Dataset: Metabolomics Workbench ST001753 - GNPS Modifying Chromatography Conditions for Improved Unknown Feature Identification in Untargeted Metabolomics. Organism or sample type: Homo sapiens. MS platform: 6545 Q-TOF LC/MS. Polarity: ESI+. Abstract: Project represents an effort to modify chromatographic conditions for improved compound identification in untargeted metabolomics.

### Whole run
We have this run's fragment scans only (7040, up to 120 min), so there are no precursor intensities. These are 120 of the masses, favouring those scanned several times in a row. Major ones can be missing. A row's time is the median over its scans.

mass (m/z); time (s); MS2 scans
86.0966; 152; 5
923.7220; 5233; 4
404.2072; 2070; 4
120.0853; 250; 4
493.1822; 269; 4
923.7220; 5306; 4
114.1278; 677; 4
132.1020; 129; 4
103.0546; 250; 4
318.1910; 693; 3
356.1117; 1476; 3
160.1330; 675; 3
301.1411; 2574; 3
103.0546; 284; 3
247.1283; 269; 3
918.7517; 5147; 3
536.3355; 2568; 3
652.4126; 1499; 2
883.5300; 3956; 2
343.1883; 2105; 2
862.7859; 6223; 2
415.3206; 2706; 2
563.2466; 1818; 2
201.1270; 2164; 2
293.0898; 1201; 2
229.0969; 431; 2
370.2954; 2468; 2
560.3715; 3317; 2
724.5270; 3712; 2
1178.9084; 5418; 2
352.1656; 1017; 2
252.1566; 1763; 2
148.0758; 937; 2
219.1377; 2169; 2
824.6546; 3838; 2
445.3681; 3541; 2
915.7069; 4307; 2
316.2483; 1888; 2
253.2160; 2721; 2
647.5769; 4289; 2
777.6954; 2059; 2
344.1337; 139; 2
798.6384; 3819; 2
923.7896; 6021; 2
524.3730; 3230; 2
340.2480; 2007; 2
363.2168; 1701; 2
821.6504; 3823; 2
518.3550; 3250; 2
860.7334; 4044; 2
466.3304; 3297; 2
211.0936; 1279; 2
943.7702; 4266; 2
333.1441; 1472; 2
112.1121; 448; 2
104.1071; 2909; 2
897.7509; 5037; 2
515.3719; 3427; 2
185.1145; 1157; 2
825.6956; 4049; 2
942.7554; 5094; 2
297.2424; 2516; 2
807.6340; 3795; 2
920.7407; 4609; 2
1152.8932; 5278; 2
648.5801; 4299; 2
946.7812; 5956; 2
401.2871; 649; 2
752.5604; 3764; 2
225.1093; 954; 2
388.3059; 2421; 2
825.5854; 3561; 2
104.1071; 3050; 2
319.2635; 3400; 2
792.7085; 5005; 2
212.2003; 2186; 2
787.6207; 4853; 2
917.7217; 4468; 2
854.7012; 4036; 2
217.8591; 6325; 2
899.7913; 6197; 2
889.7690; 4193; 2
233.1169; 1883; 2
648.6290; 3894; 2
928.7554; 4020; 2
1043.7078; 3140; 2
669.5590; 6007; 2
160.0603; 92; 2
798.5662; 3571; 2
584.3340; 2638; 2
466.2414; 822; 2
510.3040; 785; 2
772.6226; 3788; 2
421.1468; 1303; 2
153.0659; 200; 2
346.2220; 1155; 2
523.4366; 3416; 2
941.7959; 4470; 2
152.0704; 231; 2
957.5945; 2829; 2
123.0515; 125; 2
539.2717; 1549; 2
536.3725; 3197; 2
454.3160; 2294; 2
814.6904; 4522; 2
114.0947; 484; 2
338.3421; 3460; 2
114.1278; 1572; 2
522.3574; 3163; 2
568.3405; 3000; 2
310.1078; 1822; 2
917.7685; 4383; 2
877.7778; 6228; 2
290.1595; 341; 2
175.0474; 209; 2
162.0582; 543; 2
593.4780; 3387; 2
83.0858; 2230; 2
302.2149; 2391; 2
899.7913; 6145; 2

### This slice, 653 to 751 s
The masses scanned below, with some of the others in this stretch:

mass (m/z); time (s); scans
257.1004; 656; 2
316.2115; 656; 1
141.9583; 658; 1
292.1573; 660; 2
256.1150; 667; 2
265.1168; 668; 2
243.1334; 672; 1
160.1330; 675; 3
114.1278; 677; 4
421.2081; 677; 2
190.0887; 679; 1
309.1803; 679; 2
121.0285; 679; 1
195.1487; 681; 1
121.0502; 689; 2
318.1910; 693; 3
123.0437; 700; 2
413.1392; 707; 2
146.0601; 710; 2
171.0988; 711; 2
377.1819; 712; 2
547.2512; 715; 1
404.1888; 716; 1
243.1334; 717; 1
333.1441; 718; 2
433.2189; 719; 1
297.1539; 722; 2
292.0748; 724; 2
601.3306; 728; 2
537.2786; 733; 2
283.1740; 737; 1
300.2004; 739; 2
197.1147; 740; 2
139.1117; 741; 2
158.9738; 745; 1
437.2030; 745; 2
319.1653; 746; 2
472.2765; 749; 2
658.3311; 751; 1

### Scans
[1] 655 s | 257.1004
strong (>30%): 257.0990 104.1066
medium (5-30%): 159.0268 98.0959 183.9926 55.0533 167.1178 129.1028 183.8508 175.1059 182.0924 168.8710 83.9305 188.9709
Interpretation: Fragments with one fitting formula: 104.1066 C5H14NO+, 98.0959 C6H12N+. Possible markers: 104.1066 (choline).

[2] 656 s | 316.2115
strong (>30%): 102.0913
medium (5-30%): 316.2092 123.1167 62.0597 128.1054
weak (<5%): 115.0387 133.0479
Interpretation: Ion C16H30NO5+, likely [M+H]+ of C16H29NO5; structure open. Confidence 0.88.
Possible structures for C16H29NO5 [M+H]+ (probability): 0.11 COC(=O)CCC(=O)OCCN1C(C)(C)CC(O)CC1(C)C | 0.03 CC1(C)CC(OC(=O)CCCC(=O)O)CC(C)(C)N1CCO (in silico) | 0.03 COC(=O)CCC(=O)OC1CC(C)(C)N(CCO)C(C)(C)C1 (in silico) | 0.83 none of these
Annotated peaks: m/z 62.0597 C2H8NO+ | m/z 102.0913 C5H12NO+ | m/z 115.0387 C5H7O3+ | m/z 123.1167 C9H15+ | m/z 316.2092 C16H30NO5+ precursor

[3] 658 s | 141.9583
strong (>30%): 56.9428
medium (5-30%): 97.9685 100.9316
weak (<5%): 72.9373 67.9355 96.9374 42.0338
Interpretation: Reads as inorganic or metal-containing ion. Confidence 0.80.

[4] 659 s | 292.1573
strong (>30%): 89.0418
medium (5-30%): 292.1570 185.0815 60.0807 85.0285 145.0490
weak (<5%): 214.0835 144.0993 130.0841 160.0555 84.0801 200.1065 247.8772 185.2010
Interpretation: Formula candidates: C13H26NO4S+, score 0.57. The first would be C13H25NO4S as [M+H]+. Under C13H26NO4S+: fragment formulas: 145.0490 C6H9O4+, 89.0418 C4H9S+, 85.0285 C4H5O2+, 60.0807 C3H10N+.

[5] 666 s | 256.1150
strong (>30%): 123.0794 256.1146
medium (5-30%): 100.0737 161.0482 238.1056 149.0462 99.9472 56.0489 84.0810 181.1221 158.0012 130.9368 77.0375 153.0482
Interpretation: Fragments with one fitting formula: 84.0810 C5H10N+, 56.0489 C3H6N+.

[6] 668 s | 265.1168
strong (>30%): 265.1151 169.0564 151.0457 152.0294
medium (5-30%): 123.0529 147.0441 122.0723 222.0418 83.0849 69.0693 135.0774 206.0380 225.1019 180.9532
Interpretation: Best ion formula, uncertain: C11H18N2NaO4+. Another ion of the same compound would help confirm this.

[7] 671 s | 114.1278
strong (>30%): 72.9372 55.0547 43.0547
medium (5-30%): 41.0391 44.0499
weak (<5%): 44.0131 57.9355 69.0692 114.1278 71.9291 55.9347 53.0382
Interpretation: Ion C7H16N+, likely [M+H]+ of C7H15N; structure open. Confidence 0.98.
Annotated peaks: m/z 41.0391 C3H5+ | m/z 43.0547 C3H7+ | m/z 44.0499 C2H6N+ | m/z 55.0547 C4H7+ | m/z 114.1278 C7H16N+ precursor

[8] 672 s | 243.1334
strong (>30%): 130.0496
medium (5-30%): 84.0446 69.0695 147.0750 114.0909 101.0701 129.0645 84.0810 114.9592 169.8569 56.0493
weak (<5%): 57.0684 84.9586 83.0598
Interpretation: Ion C11H19N2O4+, likely [M+H]+ of C11H18N2O4; structure open. Confidence 0.70. Likely class: Carboxylic acids and derivatives.
Annotated peaks: m/z 56.0493 C3H6N+ | m/z 69.0695 C5H9+ | m/z 83.0598 C4H7N2+ | m/z 84.0446 C4H6NO+ | m/z 84.0810 C5H10N+ | m/z 101.0701 C4H9N2O+ | m/z 114.0909 C6H12NO+ | m/z 130.0496 C5H8NO3+

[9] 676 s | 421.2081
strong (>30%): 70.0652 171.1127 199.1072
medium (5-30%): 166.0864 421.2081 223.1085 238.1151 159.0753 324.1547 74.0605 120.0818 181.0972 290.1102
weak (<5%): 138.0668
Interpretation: Ion C20H29N4O6+, likely [M+H]+ of C20H28N4O6; structure open. Confidence 0.98. Likely class: Polypeptides.
Possible structures for C20H28N4O6 [M+H]+ (probability): 0.22 CC(O)C(NC(=O)C1CCCN1)C(=O)NCC(=O)NC(Cc1ccccc1)C(=O)O (in silico) | 0.78 none of these
Annotated peaks: m/z 70.0652 C4H8N+ | m/z 74.0605 C3H8NO+ | m/z 159.0753 C6H11N2O3+ | m/z 166.0864 C9H12NO2+ | m/z 171.1127 C8H15N2O2+ | m/z 181.0972 C9H13N2O2+ | m/z 199.1072 C9H15N2O3+ | m/z 324.1547 C15H22N3O5+ | m/z 421.2081 C20H29N4O6+ precursor

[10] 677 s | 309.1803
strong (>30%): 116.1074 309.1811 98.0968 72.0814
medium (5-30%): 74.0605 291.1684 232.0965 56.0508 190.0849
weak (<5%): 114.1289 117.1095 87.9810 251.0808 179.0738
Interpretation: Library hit: Diacetolol; C16H24N2O4; [M+H]+; CC(=O)Nc1ccc(OCC(O)CNC(C)C)c(C(C)=O)c1.
Annotated peaks: m/z 72.0814 C4H10N+ | m/z 74.0605 C3H8NO+ | m/z 98.0968 C6H12N+ | m/z 116.1074 C6H14NO+ | m/z 190.0849 C11H12NO2+ | m/z 232.0965 C13H14NO3+ | m/z 291.1684 C16H23N2O3+ | m/z 309.1811 C16H25N2O4+ precursor

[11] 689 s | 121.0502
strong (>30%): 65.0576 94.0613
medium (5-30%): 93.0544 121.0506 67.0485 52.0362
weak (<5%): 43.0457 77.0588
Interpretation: Mass differences fit CO to 93.0544. Fragments with one fitting formula: 93.0544 C3H9O3+.

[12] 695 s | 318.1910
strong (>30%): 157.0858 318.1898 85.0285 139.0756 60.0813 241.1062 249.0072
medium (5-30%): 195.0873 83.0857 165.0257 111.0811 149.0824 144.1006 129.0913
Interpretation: CAR 8:1;O2, C15H27NO6, [M+H]+; acylcarnitine by its class-specific fragments.
Annotated peaks: m/z 60.0813 C3H10N+ | m/z 83.0857 C6H11+ | m/z 85.0285 C4H5O2+ | m/z 111.0811 C7H11O+ | m/z 129.0913 C7H13O2+ | m/z 139.0756 C8H11O2+ | m/z 144.1006 C7H14NO2+ | m/z 149.0824 C9H11NO+• | m/z 157.0858 C8H13O3+ | m/z 241.1062 C12H17O5+ | m/z 318.1898 C15H28NO6+ precursor

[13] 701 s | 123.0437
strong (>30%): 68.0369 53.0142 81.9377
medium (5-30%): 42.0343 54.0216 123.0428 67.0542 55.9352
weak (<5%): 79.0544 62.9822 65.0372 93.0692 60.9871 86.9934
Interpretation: Fragments with one fitting formula: 67.0542 C5H7+, 42.0343 C2H4N+.

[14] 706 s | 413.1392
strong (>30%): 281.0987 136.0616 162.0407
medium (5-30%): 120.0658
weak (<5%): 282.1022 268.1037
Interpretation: [M+H]+, C15H20N6O8, CC(O)C(NC(=O)Nc1ncnc2c1ncn2C1OC(CO)C(O)C1O)C(=O)O, N6-Threonylcarbamoyladenosine [level 2]. (Nucleosides, nucleotides, and analogues / Purine nucleosides).
Annotated peaks: m/z 120.0658 C4H10NO3+ | m/z 136.0616 C5H6N5+ protonated adenine | m/z 162.0407 C6H4N5O+ | m/z 281.0987 C10H13N6O4+

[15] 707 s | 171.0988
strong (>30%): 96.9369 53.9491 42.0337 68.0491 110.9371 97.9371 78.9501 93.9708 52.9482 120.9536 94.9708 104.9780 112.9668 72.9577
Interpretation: Unassigned.

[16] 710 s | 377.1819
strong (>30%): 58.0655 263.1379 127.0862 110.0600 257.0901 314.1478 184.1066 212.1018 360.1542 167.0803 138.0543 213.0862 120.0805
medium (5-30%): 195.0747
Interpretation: Ion C18H25N4O5+, likely [M+H]+ of C18H24N4O5; structure open. Confidence 0.86.
Annotated peaks: m/z 58.0655 C3H8N+ | m/z 110.0600 C6H8NO+ | m/z 120.0805 C8H10N+ | m/z 127.0862 C6H11N2O+ | m/z 138.0543 C7H8NO2+ | m/z 167.0803 C8H11N2O2+ | m/z 212.1018 C9H14N3O3+ | m/z 213.0862 C9H13N2O4+ | m/z 263.1379 C14H19N2O3+ | m/z 314.1478 C17H20N3O3+ | m/z 360.1542 C18H22N3O5+

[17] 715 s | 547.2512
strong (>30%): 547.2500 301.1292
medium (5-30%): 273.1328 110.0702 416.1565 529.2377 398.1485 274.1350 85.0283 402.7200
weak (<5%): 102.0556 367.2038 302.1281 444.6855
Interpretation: Ion C25H35N6O8+, likely [M+H]+ of C25H34N6O8; structure open. Confidence 0.95. Likely class: Polypeptides.
Possible structures for C25H34N6O8 [M+H]+ (probability): 0.11 CCC(C)C(NC(=O)C(CC(=O)O)NC(=O)C(Cc1ccc(O)cc1)NC(=O)C(N)Cc1cnc[nH]1)C(=O)O (in silico) | 0.10 CC(C)CC(NC(=O)C(CC(=O)O)NC(=O)C(Cc1ccc(O)cc1)NC(=O)C(N)Cc1cnc[nH]1)C(=O)O (in silico) | 0.79 none of these
Annotated peaks: m/z 85.0283 C4H5O2+ | m/z 102.0556 C4H8NO2+ | m/z 110.0702 C5H8N3+ | m/z 301.1292 C15H17N4O3+ | m/z 398.1485 C24H20N3O3+ | m/z 416.1565 C19H22N5O6+ | m/z 529.2377 C25H33N6O7+ | m/z 547.2500 C25H35N6O8+ precursor

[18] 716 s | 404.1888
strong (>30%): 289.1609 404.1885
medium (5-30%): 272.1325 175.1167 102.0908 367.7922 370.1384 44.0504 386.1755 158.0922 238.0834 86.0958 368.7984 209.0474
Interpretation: Fragments with one fitting formula: 158.0922 C6H12N3O2+, 86.0958 C5H12N+. Formula candidates: C14H26N7O7+, score 0.20.

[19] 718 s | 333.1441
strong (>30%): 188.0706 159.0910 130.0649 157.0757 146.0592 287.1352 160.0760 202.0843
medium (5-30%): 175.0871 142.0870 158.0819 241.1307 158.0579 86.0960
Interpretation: Ion C17H21N2O5+, likely [M+H]+ of C17H20N2O5; structure open. Confidence 0.95.
Annotated peaks: m/z 86.0960 C5H12N+ | m/z 130.0649 C9H8N+ | m/z 146.0592 C9H8NO+ | m/z 157.0757 C10H9N2+ | m/z 159.0910 C10H11N2+ | m/z 160.0760 C10H10NO+ | m/z 175.0871 C10H11N2O+ | m/z 188.0706 C11H10NO2+

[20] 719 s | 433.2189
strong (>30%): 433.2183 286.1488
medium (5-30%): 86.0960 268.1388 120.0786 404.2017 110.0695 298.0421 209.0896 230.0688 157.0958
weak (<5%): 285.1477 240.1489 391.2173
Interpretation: Fragments with one fitting formula: 86.0960 C5H12N+. Possible markers: 86.0960 (leucine or isoleucine immonium).

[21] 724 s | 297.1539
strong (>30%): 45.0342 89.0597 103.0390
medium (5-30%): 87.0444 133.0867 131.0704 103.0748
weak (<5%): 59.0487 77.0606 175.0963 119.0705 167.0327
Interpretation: Ion C12H25O8+, likely [M+H]+ of C12H24O8; structure open. Confidence 0.98.
Annotated peaks: m/z 45.0342 C2H5O+ | m/z 87.0444 C4H7O2+ | m/z 89.0597 C4H9O2+ | m/z 103.0390 C4H7O3+ | m/z 103.0748 C5H11O2+ | m/z 131.0704 C6H11O3+

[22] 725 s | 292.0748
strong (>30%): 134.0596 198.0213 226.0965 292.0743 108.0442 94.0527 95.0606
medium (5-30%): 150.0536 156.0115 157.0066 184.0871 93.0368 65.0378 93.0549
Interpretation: Likely CC(=O)Nc1ccc(S(=O)(=O)Nc2ccccn2)cc1 (C13H13N3O3S, [M+H]+). Confidence 0.82. Likely class: Benzene and substituted derivatives.
Possible structures for C13H13N3O3S [M+H]+ (probability): 0.82 CC(=O)Nc1ccc(S(=O)(=O)Nc2ccccn2)cc1 | 0.18 none of these
Annotated peaks: m/z 65.0378 C5H5+ | m/z 93.0368 C3H9OS+ | m/z 93.0549 C3H9O3+ | m/z 94.0527 C5H6N2+• | m/z 95.0606 C5H7N2+ | m/z 108.0442 C6H6NO+ | m/z 134.0596 C8H8NO+ | m/z 156.0115 C6H6NO2S+ | m/z 157.0066 C5H5N2O2S+ | m/z 184.0871 C11H10N3+ | m/z 198.0213 C8H8NO3S+ | m/z 226.0965 C13H12N3O+ | m/z 292.0743 C13H14N3O3S+ precursor

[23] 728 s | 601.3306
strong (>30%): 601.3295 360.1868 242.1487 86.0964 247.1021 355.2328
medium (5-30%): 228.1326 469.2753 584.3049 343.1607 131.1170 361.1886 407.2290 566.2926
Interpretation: Ion C25H45N8O9+, likely [M+H]+ of C25H44N8O9; structure open. Confidence 0.99. Likely class: Polypeptides.
Annotated peaks: m/z 86.0964 C5H12N+ | m/z 131.1170 C6H15N2O+ | m/z 228.1326 C8H16N6O2+• | m/z 242.1487 C11H20N3O3+ | m/z 343.1607 C14H23N4O6+ | m/z 360.1868 C14H26N5O6+ | m/z 407.2290 C20H31N4O5+ | m/z 469.2753 C21H37N6O6+ | m/z 566.2926 C25H40N7O8+ | m/z 584.3049 C25H42N7O9+ | m/z 601.3295 C25H45N8O9+ precursor

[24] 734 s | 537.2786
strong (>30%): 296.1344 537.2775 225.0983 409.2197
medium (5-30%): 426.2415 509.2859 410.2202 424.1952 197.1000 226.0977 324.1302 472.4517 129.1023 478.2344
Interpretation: Ion C23H37N8O7+, likely [M+H]+ of C23H36N8O7; structure open. Confidence 0.81.
Annotated peaks: m/z 129.1023 C6H13N2O+ | m/z 225.0983 C9H13N4O3+ | m/z 226.0977 C13H12N3O+ | m/z 296.1344 C12H18N5O4+ | m/z 324.1302 C13H18N5O5+ | m/z 537.2775 C23H37N8O7+ precursor

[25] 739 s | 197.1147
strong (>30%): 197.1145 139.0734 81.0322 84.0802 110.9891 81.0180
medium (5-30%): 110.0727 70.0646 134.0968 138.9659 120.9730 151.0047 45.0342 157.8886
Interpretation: Best ion formula, uncertain: C7H13N6O+. This spectrum alone may not be enough to confirm it.

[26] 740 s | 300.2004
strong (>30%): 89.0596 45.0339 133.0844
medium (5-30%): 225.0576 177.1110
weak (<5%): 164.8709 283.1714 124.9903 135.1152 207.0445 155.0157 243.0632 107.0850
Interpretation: Likely Hexaethylene glycol, OCCOCCOCCOCCOCCOCCO (C12H26O7, [M+NH4]+). Confidence 0.90.
Possible structures for C12H26O7 [M+NH4]+ (probability): 0.90 Hexaethylene glycol, OCCOCCOCCOCCOCCOCCO | 0.10 none of these
Annotated peaks: m/z 45.0339 C2H5O+ | m/z 89.0596 C4H9O2+

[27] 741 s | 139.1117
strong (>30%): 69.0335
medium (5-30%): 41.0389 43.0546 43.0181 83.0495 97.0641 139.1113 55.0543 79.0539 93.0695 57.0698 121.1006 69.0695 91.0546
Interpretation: Likely Isophorone, CC1=CC(=O)CC(C)(C)C1 (C9H14O, [M+H]+). Confidence 0.74. Likely class: Organooxygen compounds.
Possible structures for C9H14O [M+H]+ (probability): 0.74 Isophorone, CC1=CC(=O)CC(C)(C)C1 | 0.10 3,4,5-trimethylcyclohex-2-en-1-one, CC1=CC(=O)CC(C)C1C | 0.04 4-ethyl-3,4-dimethylcyclopent-2-en-1-one, CCC1(C)CC(=O)C=C1C | 0.03 3,5,6-trimethylcyclohex-2-en-1-one, CC1=CC(=O)C(C)C(C)C1 | 0.09 none of these
Annotated peaks: m/z 41.0389 C3H5+ | m/z 43.0181 C2H3O+ | m/z 43.0546 C3H7+ | m/z 55.0543 C4H7+ | m/z 57.0698 C4H9+ | m/z 69.0335 C4H5O+ | m/z 69.0695 C5H9+ | m/z 79.0539 C6H7+ | m/z 83.0495 C5H7O+ | m/z 91.0546 C7H7+ | m/z 93.0695 C7H9+ | m/z 97.0641 C6H9O+ | m/z 121.1006 C9H13+ | m/z 139.1113 C9H15O+ precursor

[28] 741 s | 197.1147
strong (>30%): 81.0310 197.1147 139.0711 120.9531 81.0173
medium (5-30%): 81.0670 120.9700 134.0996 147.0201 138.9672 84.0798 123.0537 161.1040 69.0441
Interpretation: Unknown.

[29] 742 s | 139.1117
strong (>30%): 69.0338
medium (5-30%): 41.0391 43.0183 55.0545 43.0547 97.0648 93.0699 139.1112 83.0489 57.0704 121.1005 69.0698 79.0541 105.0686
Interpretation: Likely Isophorone, CC1=CC(=O)CC(C)(C)C1 (C9H14O, [M+H]+). Confidence 0.74. Likely class: Organooxygen compounds.
Possible structures for C9H14O [M+H]+ (probability): 0.74 Isophorone, CC1=CC(=O)CC(C)(C)C1 | 0.10 3,4,5-trimethylcyclohex-2-en-1-one, CC1=CC(=O)CC(C)C1C | 0.04 4-ethyl-3,4-dimethylcyclopent-2-en-1-one, CCC1(C)CC(=O)C=C1C | 0.03 3,5,6-trimethylcyclohex-2-en-1-one, CC1=CC(=O)C(C)C(C)C1 | 0.09 none of these
Annotated peaks: m/z 41.0391 C3H5+ | m/z 43.0183 C2H3O+ | m/z 43.0547 C3H7+ | m/z 55.0545 C4H7+ | m/z 57.0704 C4H9+ | m/z 69.0338 C4H5O+ | m/z 69.0698 C5H9+ | m/z 79.0541 C6H7+ | m/z 83.0489 C5H7O+ | m/z 93.0699 C7H9+ | m/z 97.0648 C6H9O+ | m/z 121.1005 C9H13+ | m/z 139.1112 C9H15O+ precursor

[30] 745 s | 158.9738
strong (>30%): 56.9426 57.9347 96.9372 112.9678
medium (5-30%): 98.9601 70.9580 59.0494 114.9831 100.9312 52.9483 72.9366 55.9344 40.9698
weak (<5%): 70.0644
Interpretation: Reads as inorganic or metal-containing ion. Confidence 0.80.

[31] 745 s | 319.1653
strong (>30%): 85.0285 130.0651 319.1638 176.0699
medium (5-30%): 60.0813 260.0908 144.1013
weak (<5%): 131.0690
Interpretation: Ion C17H23N2O4+, likely [M+H]+ of C17H22N2O4; structure open. Confidence 0.89. Likely class: Indoles and derivatives.
Possible structures for C17H22N2O4 [M+H]+ (probability): 0.37 C[N+](C)(C)CC(CC(=O)[O-])OC(=O)Cc1c[nH]c2ccccc12 | 0.63 none of these
Annotated peaks: m/z 60.0813 C3H10N+ | m/z 85.0285 C4H5O2+ | m/z 130.0651 C9H8N+ | m/z 144.1013 C7H14NO2+ | m/z 176.0699 C10H10NO2+ | m/z 260.0908 C14H14NO4+ | m/z 319.1638 C17H23N2O4+ precursor

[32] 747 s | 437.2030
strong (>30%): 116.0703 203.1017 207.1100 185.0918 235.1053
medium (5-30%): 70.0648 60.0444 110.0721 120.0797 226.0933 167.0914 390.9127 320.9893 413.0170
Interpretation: Ion C20H29N4O7+, likely [M+H]+ of C20H28N4O7; structure open. Confidence 0.95. Likely class: Polypeptides.
Possible structures for C20H28N4O7 [M+H]+ (probability): 0.17 NC(CO)C(=O)NC(Cc1ccccc1)C(=O)NC(CO)C(=O)N1CCCC1C(=O)O (in silico) | 0.83 none of these
Annotated peaks: m/z 60.0444 C2H6NO+ | m/z 70.0648 C4H8N+ | m/z 116.0703 C5H10NO2+ | m/z 120.0797 C8H10N+ | m/z 185.0918 C8H13N2O3+ | m/z 203.1017 C8H15N2O4+ | m/z 226.0933 C10H14N2O4+•

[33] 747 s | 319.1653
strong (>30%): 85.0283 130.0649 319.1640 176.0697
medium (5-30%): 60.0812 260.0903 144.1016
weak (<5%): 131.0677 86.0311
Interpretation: Ion C17H23N2O4+, likely [M+H]+ of C17H22N2O4; structure open. Confidence 0.89. Likely class: Indoles and derivatives.
Possible structures for C17H22N2O4 [M+H]+ (probability): 0.37 C[N+](C)(C)CC(CC(=O)[O-])OC(=O)Cc1c[nH]c2ccccc12 | 0.63 none of these
Annotated peaks: m/z 60.0812 C3H10N+ | m/z 85.0283 C4H5O2+ | m/z 130.0649 C9H8N+ | m/z 144.1016 C7H14NO2+ | m/z 176.0697 C10H10NO2+ | m/z 260.0903 C14H14NO4+ | m/z 319.1640 C17H23N2O4+ precursor

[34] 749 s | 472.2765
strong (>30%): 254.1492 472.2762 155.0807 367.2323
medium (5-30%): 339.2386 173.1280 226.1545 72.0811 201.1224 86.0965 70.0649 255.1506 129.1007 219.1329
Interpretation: Ion C21H38N5O7+, likely [M+H]+ of C21H37N5O7; structure open. Confidence 0.95. Likely class: Polypeptides.
Possible structures for C21H37N5O7 [M+H]+ (probability): 0.10 CCC(C)C(NC(=O)C(NC(=O)CNC(=O)C1CCCN1)C(C)C)C(=O)NC(CO)C(=O)O (in silico) | 0.04 CC(C)CC(NC(=O)C(NC(=O)CNC(=O)C1CCCN1)C(C)C)C(=O)NC(CO)C(=O)O (in silico) | 0.86 none of these
Annotated peaks: m/z 70.0649 C4H8N+ | m/z 72.0811 C4H10N+ | m/z 86.0965 C5H12N+ | m/z 155.0807 C7H11N2O2+ | m/z 173.1280 C8H17N2O2+ | m/z 201.1224 C9H17N2O3+ | m/z 219.1329 C9H19N2O4+ | m/z 226.1545 C11H20N3O2+ | m/z 254.1492 C12H20N3O3+ | m/z 367.2323 C18H31N4O4+ | m/z 472.2762 C21H38N5O7+ precursor

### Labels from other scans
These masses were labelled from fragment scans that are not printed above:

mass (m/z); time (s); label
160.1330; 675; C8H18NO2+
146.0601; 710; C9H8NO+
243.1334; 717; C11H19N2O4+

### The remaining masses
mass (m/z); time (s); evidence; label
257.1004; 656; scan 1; no label
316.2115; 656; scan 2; probably C16H29NO5 [M+H]+
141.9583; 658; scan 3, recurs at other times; probably an inorganic or metal-containing ion (perhaps background, or a peak's tail)
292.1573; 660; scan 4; no label
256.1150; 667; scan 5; no label
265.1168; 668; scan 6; tentatively C11H18N2NaO4+
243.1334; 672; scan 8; probably C11H18N2O4 [M+H]+
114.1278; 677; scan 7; probably C7H15N [M+H]+
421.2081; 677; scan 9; probably C20H28N4O6 [M+H]+
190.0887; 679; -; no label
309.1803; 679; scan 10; putatively Diacetolol, C16H24N2O4 [M+H]+
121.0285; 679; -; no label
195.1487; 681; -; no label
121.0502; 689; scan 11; no label
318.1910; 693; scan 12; CAR 8:1;O2, C15H27NO6 [M+H]+
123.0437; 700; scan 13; no label
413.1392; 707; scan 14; putatively N6-Threonylcarbamoyladenosine, C15H20N6O8 [M+H]+
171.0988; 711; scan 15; no label
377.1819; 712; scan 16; probably C18H24N4O5 [M+H]+
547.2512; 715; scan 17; probably C25H34N6O8 [M+H]+
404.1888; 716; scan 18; no label
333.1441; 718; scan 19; probably C17H20N2O5 [M+H]+
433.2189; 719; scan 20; no label
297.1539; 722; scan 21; probably C12H24O8 [M+H]+
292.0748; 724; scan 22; likely CC(=O)Nc1ccc(S(=O)(=O)Nc2ccccn2)cc1, C13H13N3O3S [M+H]+
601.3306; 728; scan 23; probably C25H44N8O9 [M+H]+
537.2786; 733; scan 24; probably C23H36N8O7 [M+H]+
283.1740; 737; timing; probably [M+H]+ of the molecule that gives 300.2004 (likely Hexaethylene glycol), usually a lab contaminant
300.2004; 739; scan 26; likely Hexaethylene glycol, C12H26O7 [M+NH4]+, usually a lab contaminant
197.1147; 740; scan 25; tentatively C7H13N6O+
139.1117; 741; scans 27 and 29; likely Isophorone, C9H14O [M+H]+
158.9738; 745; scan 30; probably an inorganic or metal-containing ion
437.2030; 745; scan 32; probably C20H28N4O7 [M+H]+
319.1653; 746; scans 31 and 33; probably C17H22N2O4 [M+H]+
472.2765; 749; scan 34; probably C21H37N5O7 [M+H]+
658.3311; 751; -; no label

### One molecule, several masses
- At 739 s, 2 masses probably come from one molecule, likely Hexaethylene glycol (C12H26O7), usually a lab contaminant: 300.2004 [M+NH4]+ and 283.1740 [M+H]+.